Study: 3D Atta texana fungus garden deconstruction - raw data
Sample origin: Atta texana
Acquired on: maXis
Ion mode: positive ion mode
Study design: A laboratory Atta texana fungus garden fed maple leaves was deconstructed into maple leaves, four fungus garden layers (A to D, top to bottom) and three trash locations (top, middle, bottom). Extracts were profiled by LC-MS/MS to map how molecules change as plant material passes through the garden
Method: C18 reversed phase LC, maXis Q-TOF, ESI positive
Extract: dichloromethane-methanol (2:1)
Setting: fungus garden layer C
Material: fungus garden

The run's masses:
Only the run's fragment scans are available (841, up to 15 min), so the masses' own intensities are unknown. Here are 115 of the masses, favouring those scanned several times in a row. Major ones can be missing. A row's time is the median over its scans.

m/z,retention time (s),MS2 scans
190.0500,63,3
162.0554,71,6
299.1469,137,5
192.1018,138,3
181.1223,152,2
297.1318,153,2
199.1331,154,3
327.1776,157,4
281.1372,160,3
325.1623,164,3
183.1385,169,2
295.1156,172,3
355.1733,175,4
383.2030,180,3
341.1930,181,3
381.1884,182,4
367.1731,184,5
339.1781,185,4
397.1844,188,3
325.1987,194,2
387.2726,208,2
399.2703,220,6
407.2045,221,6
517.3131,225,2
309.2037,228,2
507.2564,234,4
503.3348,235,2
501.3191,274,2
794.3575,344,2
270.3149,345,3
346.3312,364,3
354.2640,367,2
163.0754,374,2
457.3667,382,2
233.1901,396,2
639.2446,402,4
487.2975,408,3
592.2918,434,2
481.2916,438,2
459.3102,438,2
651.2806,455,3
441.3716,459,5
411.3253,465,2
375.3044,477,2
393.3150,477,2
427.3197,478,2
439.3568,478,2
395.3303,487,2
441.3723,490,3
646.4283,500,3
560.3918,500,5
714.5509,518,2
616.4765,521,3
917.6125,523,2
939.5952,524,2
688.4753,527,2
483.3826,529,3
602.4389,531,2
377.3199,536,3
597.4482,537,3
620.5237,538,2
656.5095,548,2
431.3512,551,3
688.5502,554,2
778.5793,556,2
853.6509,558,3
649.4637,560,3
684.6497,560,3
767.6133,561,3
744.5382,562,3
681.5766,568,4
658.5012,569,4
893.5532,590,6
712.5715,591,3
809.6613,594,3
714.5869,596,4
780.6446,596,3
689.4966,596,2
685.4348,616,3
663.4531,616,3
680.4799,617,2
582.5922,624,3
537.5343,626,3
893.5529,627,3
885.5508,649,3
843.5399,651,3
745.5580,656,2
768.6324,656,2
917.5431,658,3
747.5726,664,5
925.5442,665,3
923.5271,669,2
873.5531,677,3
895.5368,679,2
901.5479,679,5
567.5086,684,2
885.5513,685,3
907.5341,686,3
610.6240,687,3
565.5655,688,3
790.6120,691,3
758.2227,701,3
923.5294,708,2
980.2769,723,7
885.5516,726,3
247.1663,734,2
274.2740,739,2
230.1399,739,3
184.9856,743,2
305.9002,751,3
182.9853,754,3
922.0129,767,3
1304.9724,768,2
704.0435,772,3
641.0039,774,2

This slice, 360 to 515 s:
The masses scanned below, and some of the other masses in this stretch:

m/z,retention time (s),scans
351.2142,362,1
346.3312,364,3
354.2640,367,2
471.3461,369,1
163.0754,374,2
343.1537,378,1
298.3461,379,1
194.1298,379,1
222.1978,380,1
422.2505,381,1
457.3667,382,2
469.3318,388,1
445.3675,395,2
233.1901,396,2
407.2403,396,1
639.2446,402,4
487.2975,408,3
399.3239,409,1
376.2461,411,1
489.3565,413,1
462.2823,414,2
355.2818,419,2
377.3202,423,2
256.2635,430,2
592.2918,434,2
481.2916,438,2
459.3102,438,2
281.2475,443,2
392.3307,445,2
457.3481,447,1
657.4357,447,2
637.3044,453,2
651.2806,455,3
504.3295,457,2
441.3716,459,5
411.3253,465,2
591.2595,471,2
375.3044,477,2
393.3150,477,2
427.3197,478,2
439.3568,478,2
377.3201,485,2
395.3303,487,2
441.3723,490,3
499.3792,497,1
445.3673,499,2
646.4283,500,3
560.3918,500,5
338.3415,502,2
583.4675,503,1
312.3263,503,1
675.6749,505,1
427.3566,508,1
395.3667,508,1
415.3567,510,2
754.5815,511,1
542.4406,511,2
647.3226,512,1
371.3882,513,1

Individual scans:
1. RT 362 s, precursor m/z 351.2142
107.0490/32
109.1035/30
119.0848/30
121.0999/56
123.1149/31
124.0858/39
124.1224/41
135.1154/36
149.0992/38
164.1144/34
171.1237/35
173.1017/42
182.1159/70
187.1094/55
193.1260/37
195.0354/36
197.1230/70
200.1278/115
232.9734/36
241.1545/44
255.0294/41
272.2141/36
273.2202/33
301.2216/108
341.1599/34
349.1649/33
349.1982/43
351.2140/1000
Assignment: Best ion formula, uncertain: C18H32NaO5+. The call may need more than this one scan.

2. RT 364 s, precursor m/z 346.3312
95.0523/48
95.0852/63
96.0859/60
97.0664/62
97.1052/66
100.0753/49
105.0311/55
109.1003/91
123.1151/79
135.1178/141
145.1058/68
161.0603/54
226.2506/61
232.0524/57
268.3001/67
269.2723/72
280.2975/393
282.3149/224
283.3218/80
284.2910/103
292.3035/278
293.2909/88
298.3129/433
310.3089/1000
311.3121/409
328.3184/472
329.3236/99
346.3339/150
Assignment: Composition C20H44NO3+; not identified further. This scan alone may not settle the call.

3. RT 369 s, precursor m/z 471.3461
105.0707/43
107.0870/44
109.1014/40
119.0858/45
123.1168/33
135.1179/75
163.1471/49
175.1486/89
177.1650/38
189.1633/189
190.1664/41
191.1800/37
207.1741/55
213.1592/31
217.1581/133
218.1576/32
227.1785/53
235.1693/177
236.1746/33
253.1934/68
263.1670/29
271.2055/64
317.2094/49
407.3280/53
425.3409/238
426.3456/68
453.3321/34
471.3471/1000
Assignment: Tentatively enoxolone, CC1(C(=O)O)CCC2(C)CCC3(C)C(=CC(=O)C4C5(C)CCC(O)C(C)(C)C5CCC43C)C2C1 (C30H46O4, [M+H]+). Confidence 0.58.
Ranked candidates for C30H46O4 [M+H]+: enoxolone, CC1(C(=O)O)CCC2(C)CCC3(C)C(=CC(=O)C4C5(C)CCC(O)C(C)(C)C5CCC43C)C2C1 0.58; Obtusilin, CC1CCC2(C(=O)O)CCC3(C)C(=CC(=O)C4C5(C)CCC(O)C(C)(C)C5CCC43C)C2C1C 0.07; CC1(C)CCC2(C(=O)O)CCC3(C)C(=CC(=O)C4C5(C)CCC(O)C(C)(C)C5CCC43C)C2C1 0.05; other 0.30
Annotated peaks: 105.0707: C8H9+; 109.1014: C8H13+; 119.0858: C9H11+; 123.1168: C9H15+; 135.1179: C10H15+; 175.1486: C13H19+; 189.1633: C14H21+; 191.1800: C14H23+; 207.1741: C14H23O+; 217.1581: C15H21O+; 227.1785: C17H23+; 235.1693: C15H23O2+; 271.2055: C19H27O+; 425.3409: C29H45O2+; 471.3471: C30H47O4+ precursor

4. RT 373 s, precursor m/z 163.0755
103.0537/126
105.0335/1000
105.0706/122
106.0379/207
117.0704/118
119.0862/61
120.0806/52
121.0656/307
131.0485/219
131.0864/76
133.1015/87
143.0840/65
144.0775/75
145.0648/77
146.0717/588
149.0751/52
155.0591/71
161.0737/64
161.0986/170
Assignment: [M+H]+ of C10H10O2, probably Benzoylacetone, CC(=O)CC(=O)c1ccccc1. Confidence 0.74.
Ranked candidates for C10H10O2 [M+H]+: Benzoylacetone, CC(=O)CC(=O)c1ccccc1 0.74; other 0.26
Annotated peaks: 103.0537: C8H7+; 105.0335: C7H5O+ benzoyl; 105.0706: C8H9+; 117.0704: C9H9+; 119.0862: C9H11+; 121.0656: C8H9O+; 131.0485: C9H7O+; 145.0648: C10H9O+; 146.0717: C10H10O+•

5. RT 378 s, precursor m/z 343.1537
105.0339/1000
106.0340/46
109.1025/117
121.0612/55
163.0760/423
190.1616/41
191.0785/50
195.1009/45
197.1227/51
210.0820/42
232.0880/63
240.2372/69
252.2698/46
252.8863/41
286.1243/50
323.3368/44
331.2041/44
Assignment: Tentatively Di(propylene glycol) dibenzoate, CC(COCC(C)OC(=O)c1ccccc1)OC(=O)c1ccccc1 (C20H22O5, [M+H]+). Confidence 0.58. Class: Benzene and substituted derivatives.
Ranked candidates for C20H22O5 [M+H]+: Di(propylene glycol) dibenzoate, CC(COCC(C)OC(=O)c1ccccc1)OC(=O)c1ccccc1 0.58; 2-(2-benzoyloxypropoxy)propyl benzoate, CC(COC(=O)c1ccccc1)OCC(C)OC(=O)c1ccccc1 0.15; 3-(3-benzoyloxypropoxy)propyl benzoate, O=C(OCCCOCCCOC(=O)c1ccccc1)c1ccccc1 0.11; 2-(1-benzoyloxypropan-2-yloxy)propyl benzoate, CC(COC(=O)c1ccccc1)OC(C)COC(=O)c1ccccc1 0.06; other 0.10
Annotated peaks: 105.0339: C7H5O+; 163.0760: C10H11O2+; 195.1009: C11H15O3+

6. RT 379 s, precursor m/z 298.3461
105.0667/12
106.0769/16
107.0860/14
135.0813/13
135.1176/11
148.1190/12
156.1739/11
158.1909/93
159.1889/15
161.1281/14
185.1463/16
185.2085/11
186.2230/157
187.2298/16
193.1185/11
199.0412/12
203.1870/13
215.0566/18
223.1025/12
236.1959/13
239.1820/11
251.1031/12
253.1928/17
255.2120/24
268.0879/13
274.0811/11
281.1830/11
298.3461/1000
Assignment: Best ion formula, uncertain: C20H44N+.

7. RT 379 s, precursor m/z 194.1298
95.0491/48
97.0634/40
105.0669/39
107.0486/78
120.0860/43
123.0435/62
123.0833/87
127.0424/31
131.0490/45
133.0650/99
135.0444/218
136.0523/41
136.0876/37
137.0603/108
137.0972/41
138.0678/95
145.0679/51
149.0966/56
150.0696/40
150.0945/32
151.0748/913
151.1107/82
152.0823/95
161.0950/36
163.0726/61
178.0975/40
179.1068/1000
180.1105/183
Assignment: Small ions: 149.0966 C10H13O+, 137.0603 C8H9O2+.

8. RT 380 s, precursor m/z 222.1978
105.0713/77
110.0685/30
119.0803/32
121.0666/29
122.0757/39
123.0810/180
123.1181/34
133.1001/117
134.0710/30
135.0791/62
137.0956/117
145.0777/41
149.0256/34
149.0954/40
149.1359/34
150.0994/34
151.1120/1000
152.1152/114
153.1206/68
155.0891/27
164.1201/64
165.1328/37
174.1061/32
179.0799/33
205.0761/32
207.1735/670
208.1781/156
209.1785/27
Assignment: Small ions: 151.1120 C10H15O+.

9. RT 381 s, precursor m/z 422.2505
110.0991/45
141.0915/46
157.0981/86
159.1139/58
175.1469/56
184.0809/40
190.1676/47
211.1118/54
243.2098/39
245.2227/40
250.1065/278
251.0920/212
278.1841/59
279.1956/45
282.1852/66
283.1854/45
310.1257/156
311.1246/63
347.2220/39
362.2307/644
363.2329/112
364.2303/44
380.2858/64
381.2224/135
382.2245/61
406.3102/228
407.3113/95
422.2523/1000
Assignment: Best ion formula, uncertain: C21H37NNaO6+. This scan alone may not settle the call.

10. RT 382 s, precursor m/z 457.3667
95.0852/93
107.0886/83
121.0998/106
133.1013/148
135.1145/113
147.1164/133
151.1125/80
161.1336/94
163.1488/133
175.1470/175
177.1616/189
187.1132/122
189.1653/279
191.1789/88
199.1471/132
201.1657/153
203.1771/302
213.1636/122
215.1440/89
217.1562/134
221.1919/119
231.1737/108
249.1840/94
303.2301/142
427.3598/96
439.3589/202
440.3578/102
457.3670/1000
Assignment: Composition C30H49O3+; not identified further.

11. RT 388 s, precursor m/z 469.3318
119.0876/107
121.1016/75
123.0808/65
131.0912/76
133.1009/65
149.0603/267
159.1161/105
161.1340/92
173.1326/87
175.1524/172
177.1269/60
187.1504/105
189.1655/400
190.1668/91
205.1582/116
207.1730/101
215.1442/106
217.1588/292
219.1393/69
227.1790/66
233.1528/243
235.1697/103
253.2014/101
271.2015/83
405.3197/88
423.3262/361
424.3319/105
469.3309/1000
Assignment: Composition C30H45O4+; not identified further.

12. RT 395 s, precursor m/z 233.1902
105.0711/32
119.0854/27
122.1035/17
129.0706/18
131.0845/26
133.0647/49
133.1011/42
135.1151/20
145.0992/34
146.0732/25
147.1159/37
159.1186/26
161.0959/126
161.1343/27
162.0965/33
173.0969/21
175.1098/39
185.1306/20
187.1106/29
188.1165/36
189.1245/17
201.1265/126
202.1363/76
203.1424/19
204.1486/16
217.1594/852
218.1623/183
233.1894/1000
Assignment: C16H25O+; most likely C16H24O as [M+H]+. No structure assigned. This scan alone may not settle the call. Confidence 0.80.
Annotated peaks: 133.0647: C9H9O+; 133.1011: C10H13+; 161.0959: C11H13O+; 217.1594: C15H21O+; 233.1894: C16H25O+ precursor

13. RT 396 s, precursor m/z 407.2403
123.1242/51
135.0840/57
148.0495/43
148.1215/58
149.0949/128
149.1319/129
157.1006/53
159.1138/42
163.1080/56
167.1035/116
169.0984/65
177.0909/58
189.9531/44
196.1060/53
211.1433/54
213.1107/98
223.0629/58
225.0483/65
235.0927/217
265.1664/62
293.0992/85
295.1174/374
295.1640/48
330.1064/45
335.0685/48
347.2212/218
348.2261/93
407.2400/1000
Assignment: Best ion formula, uncertain: C21H36NaO6+.

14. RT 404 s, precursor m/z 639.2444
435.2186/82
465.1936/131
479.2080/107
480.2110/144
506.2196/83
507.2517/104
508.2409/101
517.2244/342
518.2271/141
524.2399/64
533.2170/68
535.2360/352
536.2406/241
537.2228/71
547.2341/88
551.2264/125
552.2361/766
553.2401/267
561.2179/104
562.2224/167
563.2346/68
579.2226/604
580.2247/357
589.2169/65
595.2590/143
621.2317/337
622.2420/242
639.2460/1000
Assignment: C35H35N4O8+; most likely C35H34N4O8 as [M+H]+. No structure assigned. Confidence 0.93. Class: Tetrapyrroles and derivatives.
Annotated peaks: 465.1936: C28H25N4O3+; 480.2110: C26H30N3O6+; 535.2360: C32H31N4O4+; 579.2226: C33H31N4O6+; 621.2317: C35H33N4O7+; 622.2420: C35H34N4O7+•; 639.2460: C35H35N4O8+ precursor

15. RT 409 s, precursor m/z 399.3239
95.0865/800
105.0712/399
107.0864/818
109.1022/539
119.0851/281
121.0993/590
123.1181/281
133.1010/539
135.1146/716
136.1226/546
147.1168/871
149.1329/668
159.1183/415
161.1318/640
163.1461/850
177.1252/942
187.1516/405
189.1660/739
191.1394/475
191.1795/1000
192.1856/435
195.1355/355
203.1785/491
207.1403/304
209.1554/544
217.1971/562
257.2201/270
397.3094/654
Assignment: Best ion formula, uncertain: C27H43O2+. This scan alone may not settle the call.

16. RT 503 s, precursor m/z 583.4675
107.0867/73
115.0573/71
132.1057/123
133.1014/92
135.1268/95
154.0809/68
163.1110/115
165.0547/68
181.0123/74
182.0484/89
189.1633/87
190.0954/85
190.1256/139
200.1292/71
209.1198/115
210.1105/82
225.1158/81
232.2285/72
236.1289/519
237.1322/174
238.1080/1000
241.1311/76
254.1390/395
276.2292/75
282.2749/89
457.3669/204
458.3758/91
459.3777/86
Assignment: Small ions: 133.1014 C10H13+. Tentative formulas, best first: C33H63N2O6+ 0.22.

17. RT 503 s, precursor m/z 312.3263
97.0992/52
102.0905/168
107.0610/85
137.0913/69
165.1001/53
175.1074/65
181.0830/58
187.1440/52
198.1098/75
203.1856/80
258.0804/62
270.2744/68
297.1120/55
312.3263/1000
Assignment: Best ion formula, uncertain: C20H42NO+. This scan alone may not settle the call.

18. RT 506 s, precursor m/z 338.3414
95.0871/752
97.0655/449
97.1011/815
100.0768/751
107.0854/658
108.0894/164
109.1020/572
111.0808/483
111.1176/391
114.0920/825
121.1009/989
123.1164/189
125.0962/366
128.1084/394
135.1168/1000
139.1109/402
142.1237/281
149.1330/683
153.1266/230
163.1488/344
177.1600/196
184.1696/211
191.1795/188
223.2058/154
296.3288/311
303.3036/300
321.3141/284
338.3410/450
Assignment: Tentatively the lipid FA 22:1 amide (C22H43NO, [M+H]+). Confidence 0.50.
Annotated peaks: 97.0655: C6H9O+; 97.1011: C7H13+; 107.0854: C8H11+; 109.1020: C8H13+; 111.0808: C7H11O+; 111.1176: C8H15+; 114.0920: C6H12NO+; 121.1009: C9H13+; 123.1164: C9H15+; 125.0962: C8H13O+; 135.1168: C10H15+; 139.1109: C9H15O+; 142.1237: C8H16NO+; 149.1330: C11H17+; 153.1266: C10H17O+; 163.1488: C12H19+; 184.1696: C11H22NO+; 223.2058: C15H27O+; 303.3036: C22H39+; 321.3141: C22H41O+; 338.3410: C22H44NO+ precursor

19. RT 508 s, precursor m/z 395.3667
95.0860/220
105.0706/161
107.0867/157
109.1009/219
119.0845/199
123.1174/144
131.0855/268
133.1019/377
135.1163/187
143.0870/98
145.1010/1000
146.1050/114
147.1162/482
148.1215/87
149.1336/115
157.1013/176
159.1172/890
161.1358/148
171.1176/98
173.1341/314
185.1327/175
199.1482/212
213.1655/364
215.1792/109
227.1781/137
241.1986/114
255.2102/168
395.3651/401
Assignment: Best ion formula, uncertain: C29H47+. Confidence 0.88. Class: Steroids and steroid derivatives.
Ranked candidates: Ikshusterol, CCC(CCC(C)C1CCC2C3C(O)C=C4CC(O)CCC4(C)C3CCC12C)C(C)C as [M+H-2H2O]+ 0.19; Stigmast-4-ene-3,6-diol, CCC(CCC(C)C1CCC2C3CC(O)C4=CC(O)CCC4(C)C3CCC12C)C(C)C as [M+H-2H2O]+ 0.04; CCC(CCC(C)C1CCC2C3C=CC4=CC=CCC4(C)C3CCC12C)C(C)C as [M+H]+ 0.04; other 0.73
Annotated peaks: 95.0860: C7H11+; 105.0706: C8H9+; 109.1009: C8H13+; 123.1174: C9H15+; 131.0855: C10H11+; 133.1019: C10H13+; 135.1163: C10H15+; 145.1010: C11H13+; 147.1162: C11H15+; 157.1013: C12H13+; 159.1172: C12H15+; 171.1176: C13H15+; 185.1327: C14H17+; 199.1482: C15H19+; 215.1792: C16H23+; 255.2102: C19H27+; 395.3651: C29H47+ precursor

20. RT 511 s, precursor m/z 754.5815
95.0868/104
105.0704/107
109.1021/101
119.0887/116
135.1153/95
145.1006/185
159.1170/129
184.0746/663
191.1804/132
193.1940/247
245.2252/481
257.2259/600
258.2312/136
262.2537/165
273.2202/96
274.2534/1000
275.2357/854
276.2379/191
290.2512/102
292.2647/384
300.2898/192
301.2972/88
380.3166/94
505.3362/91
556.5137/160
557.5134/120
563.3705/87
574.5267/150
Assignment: Small ions: 159.1170 C12H15+, 145.1006 C11H13+, 105.0704 C8H9+.

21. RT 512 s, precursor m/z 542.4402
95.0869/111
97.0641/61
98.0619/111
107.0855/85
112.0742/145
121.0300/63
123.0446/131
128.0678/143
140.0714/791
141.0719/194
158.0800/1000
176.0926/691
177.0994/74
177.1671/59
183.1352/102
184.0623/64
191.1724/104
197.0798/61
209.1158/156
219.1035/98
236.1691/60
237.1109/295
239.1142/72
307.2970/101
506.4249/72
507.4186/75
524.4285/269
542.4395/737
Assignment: Small ions: 140.0714 C7H10NO2+, 123.0446 C7H7O2+, 107.0855 C8H11+.

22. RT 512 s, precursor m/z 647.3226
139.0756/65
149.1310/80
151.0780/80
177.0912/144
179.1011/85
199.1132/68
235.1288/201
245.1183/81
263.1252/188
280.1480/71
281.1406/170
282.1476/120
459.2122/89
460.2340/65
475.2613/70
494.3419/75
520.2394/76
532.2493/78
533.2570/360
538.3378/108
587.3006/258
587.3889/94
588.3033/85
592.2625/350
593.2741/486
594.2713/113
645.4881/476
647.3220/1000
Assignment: Precursor loses C2H4O2 to 587.3006.

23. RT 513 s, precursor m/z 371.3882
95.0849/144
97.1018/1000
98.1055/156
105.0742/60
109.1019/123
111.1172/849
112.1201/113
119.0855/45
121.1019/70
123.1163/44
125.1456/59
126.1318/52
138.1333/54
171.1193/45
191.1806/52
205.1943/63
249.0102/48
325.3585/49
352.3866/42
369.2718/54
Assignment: C24H51O2+; most likely C24H50O2 as [M+H]+. No structure assigned. Confidence 0.86. Class: Fatty Acyls.
Ranked candidates for C24H50O2 [M+H]+: tetracosane-1,6-diol, CCCCCCCCCCCCCCCCCCC(O)CCCCCO 0.07; tetracosane-1,14-diol, CCCCCCCCCCC(O)CCCCCCCCCCCCCO 0.06; tetracosane-1,19-diol, CCCCCC(O)CCCCCCCCCCCCCCCCCCO 0.05; tetracosane-1,15-diol, CCCCCCCCCC(O)CCCCCCCCCCCCCCO 0.04; other 0.78
Annotated peaks: 95.0849: C7H11+; 97.1018: C7H13+; 109.1019: C8H13+; 111.1172: C8H15+; 123.1163: C9H15+

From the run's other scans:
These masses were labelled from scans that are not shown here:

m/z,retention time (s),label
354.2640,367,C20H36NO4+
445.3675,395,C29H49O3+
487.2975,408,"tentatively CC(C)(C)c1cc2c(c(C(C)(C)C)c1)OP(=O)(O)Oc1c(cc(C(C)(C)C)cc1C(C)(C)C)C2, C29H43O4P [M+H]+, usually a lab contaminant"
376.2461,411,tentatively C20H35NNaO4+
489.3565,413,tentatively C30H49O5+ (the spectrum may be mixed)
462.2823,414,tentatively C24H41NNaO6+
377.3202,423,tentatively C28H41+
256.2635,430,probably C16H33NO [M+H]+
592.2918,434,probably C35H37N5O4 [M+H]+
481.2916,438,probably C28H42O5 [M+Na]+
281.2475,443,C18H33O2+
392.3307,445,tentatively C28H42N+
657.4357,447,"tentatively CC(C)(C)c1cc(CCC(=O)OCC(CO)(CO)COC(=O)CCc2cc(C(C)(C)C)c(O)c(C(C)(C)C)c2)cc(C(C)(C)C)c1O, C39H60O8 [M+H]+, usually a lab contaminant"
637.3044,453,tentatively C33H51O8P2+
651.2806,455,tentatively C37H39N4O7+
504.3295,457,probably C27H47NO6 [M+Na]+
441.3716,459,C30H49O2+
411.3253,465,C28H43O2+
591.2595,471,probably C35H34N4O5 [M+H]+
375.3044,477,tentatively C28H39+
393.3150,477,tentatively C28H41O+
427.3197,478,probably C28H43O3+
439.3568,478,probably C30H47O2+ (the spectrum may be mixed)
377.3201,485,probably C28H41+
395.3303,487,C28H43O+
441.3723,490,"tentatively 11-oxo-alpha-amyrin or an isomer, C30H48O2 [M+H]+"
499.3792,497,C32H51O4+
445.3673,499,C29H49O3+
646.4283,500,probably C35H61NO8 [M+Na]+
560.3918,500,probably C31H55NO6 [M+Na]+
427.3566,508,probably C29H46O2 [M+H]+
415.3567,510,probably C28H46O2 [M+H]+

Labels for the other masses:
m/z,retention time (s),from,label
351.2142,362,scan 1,tentatively C18H32NaO5+
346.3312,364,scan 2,probably C20H44NO3+
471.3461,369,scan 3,"tentatively enoxolone, C30H46O4 [M+H]+"
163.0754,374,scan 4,"likely Benzoylacetone, C10H10O2 [M+H]+"
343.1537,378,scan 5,"tentatively Di(propylene glycol) dibenzoate, C20H22O5 [M+H]+, usually a lab contaminant"
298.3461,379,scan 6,tentatively C20H44N+
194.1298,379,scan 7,not assigned
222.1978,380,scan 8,not assigned
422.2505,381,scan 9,tentatively C21H37NNaO6+
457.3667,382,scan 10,probably C30H49O3+
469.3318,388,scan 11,probably C30H45O4+
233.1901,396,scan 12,probably C16H24O [M+H]+
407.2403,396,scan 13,tentatively C21H36NaO6+
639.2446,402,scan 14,probably C35H34N4O8 [M+H]+
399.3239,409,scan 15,tentatively C27H43O2+
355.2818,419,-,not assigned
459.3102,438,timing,probably [M+H]+ of the molecule that gives 481.2916 (C28H42O5)
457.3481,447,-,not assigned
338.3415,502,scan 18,"tentatively FA 22:1 amide, C22H43NO [M+H]+, usually a lab contaminant"
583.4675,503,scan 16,not assigned
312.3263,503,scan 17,tentatively C20H42NO+
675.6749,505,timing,"probably [2M+H]+ of the molecule that gives 338.3415 (tentatively FA 22:1 amide), usually a lab contaminant"
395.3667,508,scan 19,tentatively C29H47+
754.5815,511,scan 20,not assigned
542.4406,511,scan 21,not assigned
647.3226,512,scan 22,not assigned
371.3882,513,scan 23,probably C24H50O2 [M+H]+

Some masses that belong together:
- At 438 s, 2 masses probably come from one molecule, C28H42O5: 481.2916 [M+Na]+ and 459.3102 [M+H]+.
- At 502 s, 2 masses probably come from one molecule, tentatively FA 22:1 amide (C22H43NO), usually a lab contaminant: 338.3415 [M+H]+ and 675.6749 [2M+H]+.